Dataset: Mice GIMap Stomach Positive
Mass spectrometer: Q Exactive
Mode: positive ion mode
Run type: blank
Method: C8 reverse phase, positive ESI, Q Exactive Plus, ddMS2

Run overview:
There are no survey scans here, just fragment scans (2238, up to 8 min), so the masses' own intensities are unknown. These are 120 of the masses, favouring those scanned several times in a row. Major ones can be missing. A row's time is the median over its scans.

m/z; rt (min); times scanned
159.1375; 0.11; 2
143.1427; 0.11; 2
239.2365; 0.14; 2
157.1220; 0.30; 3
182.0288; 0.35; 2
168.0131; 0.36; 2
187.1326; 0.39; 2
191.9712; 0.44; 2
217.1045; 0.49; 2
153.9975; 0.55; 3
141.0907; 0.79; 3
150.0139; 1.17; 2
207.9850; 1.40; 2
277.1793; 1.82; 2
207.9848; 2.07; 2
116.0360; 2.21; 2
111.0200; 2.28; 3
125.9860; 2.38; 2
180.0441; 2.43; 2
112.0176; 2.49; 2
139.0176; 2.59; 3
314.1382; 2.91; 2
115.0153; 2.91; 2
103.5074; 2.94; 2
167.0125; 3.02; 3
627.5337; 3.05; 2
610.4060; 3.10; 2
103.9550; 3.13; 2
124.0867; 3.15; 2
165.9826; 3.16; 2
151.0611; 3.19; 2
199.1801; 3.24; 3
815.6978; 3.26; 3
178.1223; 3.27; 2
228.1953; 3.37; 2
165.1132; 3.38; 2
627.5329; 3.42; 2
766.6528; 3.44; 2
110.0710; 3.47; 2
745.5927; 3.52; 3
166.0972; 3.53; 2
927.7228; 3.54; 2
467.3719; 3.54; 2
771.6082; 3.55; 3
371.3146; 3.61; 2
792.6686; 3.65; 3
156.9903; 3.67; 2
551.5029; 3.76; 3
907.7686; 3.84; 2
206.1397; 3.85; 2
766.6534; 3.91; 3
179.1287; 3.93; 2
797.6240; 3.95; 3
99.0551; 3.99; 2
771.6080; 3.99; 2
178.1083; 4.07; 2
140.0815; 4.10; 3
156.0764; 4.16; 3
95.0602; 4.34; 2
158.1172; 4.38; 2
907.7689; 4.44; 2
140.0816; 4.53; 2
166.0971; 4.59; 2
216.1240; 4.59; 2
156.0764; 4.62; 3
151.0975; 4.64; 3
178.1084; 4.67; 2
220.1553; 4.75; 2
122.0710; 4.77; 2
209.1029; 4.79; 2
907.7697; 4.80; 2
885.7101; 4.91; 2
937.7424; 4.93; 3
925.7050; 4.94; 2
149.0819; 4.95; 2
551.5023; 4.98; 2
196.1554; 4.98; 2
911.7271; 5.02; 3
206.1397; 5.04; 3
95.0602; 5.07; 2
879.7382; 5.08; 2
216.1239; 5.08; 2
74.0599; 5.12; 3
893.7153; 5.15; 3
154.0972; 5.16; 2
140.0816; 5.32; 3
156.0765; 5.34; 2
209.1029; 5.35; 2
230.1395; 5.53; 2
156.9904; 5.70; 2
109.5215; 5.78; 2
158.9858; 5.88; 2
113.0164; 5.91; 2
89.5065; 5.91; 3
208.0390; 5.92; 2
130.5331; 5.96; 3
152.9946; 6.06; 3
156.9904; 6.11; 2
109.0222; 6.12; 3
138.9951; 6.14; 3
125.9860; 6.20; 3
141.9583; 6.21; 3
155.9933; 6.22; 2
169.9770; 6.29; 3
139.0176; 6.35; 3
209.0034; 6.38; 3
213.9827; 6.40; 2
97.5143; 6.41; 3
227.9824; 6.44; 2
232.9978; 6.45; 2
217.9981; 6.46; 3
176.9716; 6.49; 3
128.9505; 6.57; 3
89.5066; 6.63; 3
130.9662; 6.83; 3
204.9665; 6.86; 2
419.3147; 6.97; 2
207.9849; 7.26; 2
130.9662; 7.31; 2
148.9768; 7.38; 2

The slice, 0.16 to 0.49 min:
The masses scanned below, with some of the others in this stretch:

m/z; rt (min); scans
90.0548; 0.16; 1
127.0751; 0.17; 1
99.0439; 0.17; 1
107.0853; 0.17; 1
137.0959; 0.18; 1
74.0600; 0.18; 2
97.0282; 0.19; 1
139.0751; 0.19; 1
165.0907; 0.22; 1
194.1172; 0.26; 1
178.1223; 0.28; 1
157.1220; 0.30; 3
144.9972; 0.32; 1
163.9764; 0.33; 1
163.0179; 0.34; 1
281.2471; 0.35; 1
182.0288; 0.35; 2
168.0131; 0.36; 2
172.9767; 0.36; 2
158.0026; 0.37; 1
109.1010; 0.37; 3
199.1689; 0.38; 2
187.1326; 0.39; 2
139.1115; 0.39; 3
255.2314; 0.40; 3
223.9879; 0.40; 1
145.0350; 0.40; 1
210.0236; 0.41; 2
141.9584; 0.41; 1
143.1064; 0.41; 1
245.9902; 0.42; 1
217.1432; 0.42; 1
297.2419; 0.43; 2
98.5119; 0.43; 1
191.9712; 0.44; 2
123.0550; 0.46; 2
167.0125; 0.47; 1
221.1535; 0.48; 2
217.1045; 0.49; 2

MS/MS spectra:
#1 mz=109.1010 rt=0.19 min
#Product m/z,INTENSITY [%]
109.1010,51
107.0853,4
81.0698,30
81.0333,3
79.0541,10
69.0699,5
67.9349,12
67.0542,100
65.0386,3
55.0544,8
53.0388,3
Composition C8H13+; not identified further.

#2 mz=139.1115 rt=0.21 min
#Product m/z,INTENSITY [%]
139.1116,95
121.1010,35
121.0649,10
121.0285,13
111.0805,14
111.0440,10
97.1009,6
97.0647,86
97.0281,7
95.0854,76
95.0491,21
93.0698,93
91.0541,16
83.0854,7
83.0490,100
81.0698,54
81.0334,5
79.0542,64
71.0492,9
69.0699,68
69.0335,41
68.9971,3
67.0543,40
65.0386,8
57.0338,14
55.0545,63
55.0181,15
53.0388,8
Composition C9H15O+; not identified further.

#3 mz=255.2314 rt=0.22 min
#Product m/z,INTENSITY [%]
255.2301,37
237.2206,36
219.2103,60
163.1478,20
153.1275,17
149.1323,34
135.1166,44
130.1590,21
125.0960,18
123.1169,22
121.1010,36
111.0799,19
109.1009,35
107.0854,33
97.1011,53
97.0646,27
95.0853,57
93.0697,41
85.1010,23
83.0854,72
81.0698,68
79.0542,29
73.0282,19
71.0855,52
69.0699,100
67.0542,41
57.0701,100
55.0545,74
Composition C16H31O2+; not identified further.

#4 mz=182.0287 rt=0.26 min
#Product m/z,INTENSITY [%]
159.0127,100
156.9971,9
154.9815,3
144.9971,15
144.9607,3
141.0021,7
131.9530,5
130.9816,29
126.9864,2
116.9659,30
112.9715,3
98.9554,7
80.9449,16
Reads as inorganic or metal-containing ion. This scan alone may not settle the call.

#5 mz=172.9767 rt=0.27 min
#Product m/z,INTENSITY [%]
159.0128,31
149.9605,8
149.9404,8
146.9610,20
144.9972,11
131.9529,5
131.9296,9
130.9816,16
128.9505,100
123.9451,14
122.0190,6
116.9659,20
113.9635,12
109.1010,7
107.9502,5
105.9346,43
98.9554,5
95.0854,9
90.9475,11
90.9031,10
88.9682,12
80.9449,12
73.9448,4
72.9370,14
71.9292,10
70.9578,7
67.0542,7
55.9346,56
Reads as inorganic or metal-containing ion.

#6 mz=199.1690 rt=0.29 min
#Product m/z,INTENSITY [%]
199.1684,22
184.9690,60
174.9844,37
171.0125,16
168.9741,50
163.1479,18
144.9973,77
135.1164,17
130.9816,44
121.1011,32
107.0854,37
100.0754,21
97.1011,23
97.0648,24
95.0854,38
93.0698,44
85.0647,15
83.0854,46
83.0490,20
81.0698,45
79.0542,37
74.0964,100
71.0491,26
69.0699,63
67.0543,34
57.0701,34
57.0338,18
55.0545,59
Losses from the precursor: 2 H2O to 163.1479. Composition C12H23O2+; not identified further.

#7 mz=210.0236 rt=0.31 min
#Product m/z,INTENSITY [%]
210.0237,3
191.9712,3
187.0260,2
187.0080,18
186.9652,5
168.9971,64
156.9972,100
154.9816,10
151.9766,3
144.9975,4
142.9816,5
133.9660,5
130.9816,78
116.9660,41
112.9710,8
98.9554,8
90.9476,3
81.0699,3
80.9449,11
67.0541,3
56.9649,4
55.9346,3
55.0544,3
Precursor ion composition C6H7ClF2N3O+; no structure assigned.

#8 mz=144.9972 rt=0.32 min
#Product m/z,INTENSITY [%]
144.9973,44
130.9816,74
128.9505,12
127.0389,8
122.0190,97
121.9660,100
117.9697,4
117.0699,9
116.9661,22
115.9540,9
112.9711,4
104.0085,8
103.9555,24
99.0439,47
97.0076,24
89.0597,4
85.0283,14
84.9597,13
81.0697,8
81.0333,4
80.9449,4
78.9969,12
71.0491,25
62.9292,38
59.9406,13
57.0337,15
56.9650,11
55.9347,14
Losses from the precursor: C2H4 to 116.9661. Fragments with one fitting formula: 85.0283 C4H5O2+, 57.0337 C3H5O+.

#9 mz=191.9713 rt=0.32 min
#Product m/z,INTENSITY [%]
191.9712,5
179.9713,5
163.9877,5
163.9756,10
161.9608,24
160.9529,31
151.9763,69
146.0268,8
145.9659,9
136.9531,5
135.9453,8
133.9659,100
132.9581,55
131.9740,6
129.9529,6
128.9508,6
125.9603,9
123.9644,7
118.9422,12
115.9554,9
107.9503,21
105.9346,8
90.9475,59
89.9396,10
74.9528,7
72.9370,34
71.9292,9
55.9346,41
Reads as inorganic or metal-containing ion.

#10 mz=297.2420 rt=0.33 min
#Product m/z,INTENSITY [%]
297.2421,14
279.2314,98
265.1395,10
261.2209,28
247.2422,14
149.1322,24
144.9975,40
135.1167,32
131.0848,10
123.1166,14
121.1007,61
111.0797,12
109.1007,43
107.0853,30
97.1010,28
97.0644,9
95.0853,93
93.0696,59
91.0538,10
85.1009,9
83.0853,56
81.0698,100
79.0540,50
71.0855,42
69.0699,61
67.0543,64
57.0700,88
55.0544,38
Composition C18H33O3+; not identified further.

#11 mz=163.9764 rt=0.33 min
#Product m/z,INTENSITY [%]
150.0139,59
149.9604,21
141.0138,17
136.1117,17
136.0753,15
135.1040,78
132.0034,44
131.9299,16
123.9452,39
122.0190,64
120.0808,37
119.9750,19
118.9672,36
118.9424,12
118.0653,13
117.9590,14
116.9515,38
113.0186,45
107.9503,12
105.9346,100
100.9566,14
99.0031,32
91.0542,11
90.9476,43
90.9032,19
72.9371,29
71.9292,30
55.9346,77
Reads as inorganic or metal-containing ion.

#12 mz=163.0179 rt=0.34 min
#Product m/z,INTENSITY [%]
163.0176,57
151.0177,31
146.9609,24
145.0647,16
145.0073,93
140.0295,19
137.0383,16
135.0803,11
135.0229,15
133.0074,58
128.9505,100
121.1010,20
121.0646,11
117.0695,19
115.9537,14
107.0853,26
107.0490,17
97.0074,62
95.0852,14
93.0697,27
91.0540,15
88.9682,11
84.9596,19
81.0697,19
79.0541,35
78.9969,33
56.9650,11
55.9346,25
Losses from the precursor: H2O to 145.0073, CO to 135.0229, CH2O to 133.0074.

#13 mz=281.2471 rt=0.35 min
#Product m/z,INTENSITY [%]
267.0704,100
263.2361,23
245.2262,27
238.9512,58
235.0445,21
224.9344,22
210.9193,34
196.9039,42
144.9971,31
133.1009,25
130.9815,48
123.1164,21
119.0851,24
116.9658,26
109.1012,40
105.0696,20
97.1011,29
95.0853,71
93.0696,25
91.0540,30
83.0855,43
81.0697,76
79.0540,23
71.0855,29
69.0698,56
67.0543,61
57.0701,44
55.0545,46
Losses from the precursor: H2O to 263.2361, 2 H2O to 245.2262. Composition C18H33O2+; not identified further. Class: Fatty Acyls.

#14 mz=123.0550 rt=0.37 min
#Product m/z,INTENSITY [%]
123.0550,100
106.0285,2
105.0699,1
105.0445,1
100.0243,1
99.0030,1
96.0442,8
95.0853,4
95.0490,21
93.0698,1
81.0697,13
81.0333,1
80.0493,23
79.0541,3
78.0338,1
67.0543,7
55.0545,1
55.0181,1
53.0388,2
Losses from the precursor: HCN to 96.0442, HNCO to 80.0493. Likely Nicotinamide, NC(=O)c1cccnc1 (C6H6N2O, [M+H]+).

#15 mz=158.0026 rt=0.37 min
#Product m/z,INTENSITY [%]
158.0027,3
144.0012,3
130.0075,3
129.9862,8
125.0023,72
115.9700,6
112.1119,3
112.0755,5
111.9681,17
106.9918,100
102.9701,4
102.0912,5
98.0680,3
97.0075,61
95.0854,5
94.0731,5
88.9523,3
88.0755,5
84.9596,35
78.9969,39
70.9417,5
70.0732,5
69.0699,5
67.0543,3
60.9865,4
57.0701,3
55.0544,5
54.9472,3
Reads as inorganic or metal-containing ion. This scan alone may not settle the call.

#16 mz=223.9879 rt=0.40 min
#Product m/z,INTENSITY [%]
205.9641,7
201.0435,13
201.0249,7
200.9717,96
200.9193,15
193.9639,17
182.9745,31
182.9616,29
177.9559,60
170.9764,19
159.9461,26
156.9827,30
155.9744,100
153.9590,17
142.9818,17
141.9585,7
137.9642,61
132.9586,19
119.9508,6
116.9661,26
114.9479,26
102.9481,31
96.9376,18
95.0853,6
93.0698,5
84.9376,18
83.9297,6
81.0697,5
Reads as inorganic or metal-containing ion.

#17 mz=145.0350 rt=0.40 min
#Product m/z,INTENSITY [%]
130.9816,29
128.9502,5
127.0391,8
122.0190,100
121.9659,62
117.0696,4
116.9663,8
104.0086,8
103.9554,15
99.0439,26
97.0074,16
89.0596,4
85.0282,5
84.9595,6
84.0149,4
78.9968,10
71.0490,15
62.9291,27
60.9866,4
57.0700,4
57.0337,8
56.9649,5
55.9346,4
Fragments with one fitting formula: 99.0439 C5H7O2+, 85.0282 C4H5O2+, 71.0490 C4H7O+.

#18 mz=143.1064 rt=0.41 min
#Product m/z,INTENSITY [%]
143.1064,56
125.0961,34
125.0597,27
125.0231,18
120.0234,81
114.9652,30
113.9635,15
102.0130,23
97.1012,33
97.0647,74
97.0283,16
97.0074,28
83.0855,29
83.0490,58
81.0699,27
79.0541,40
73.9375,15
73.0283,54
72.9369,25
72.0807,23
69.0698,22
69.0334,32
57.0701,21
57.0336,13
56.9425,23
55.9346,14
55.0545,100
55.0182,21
Composition C8H15O2+; not identified further.

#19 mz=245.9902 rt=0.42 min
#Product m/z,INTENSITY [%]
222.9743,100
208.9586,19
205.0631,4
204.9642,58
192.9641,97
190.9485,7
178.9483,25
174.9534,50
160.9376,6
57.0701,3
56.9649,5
Reads as inorganic or metal-containing ion.

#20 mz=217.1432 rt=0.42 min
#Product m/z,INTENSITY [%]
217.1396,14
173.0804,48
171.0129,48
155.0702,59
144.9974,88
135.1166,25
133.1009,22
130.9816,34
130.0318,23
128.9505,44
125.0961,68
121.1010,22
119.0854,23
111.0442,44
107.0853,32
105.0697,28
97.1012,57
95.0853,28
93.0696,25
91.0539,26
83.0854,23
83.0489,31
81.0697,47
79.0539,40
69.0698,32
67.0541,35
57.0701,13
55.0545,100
Likely formula C11H20O4 ([M+H]+, ion C11H21O4+).

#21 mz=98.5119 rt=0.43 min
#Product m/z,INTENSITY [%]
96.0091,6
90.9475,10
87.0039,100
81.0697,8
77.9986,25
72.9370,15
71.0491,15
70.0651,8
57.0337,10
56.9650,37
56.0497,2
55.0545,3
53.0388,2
Unassigned.

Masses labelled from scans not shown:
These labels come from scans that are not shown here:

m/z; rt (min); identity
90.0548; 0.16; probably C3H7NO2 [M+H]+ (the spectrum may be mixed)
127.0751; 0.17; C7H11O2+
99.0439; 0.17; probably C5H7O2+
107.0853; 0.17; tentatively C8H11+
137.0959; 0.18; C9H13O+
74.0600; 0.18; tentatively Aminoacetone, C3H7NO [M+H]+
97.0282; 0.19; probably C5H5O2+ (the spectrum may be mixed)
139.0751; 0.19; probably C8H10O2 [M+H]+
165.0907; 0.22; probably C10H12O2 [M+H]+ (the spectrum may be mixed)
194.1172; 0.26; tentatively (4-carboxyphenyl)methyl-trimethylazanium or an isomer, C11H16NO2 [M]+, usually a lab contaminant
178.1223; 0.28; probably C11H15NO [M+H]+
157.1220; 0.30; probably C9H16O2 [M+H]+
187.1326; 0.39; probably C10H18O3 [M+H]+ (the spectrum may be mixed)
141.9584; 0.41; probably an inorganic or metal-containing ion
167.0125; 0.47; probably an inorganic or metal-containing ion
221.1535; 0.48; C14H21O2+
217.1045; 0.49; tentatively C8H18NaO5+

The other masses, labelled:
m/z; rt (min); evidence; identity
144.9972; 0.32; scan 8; unassigned
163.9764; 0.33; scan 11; probably an inorganic or metal-containing ion
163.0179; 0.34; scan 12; unassigned
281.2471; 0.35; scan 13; C18H33O2+
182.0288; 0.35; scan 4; probably an inorganic or metal-containing ion
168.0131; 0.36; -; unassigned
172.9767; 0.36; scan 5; probably an inorganic or metal-containing ion
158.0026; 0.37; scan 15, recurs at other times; probably an inorganic or metal-containing ion (perhaps background, or a peak's tail)
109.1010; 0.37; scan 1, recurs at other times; C8H13+ (perhaps background, or a peak's tail)
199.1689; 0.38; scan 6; C12H23O2+
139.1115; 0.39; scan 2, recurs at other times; C9H15O+ (perhaps background, or a peak's tail)
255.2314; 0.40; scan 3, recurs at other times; C16H31O2+ (perhaps background, or a peak's tail)
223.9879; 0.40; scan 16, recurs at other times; probably an inorganic or metal-containing ion (perhaps background, or a peak's tail)
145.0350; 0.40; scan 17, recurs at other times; unassigned (perhaps background, or a peak's tail)
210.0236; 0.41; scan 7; C6H7ClF2N3O+
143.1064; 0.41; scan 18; C8H15O2+
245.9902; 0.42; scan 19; probably an inorganic or metal-containing ion
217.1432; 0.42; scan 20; probably C11H20O4 [M+H]+
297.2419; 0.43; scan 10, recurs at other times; C18H33O3+ (perhaps background, or a peak's tail)
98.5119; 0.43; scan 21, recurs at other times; unassigned (perhaps background, or a peak's tail)
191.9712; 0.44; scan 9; probably an inorganic or metal-containing ion
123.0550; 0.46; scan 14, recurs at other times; likely Nicotinamide, C6H6N2O [M+H]+ (perhaps background, or a peak's tail)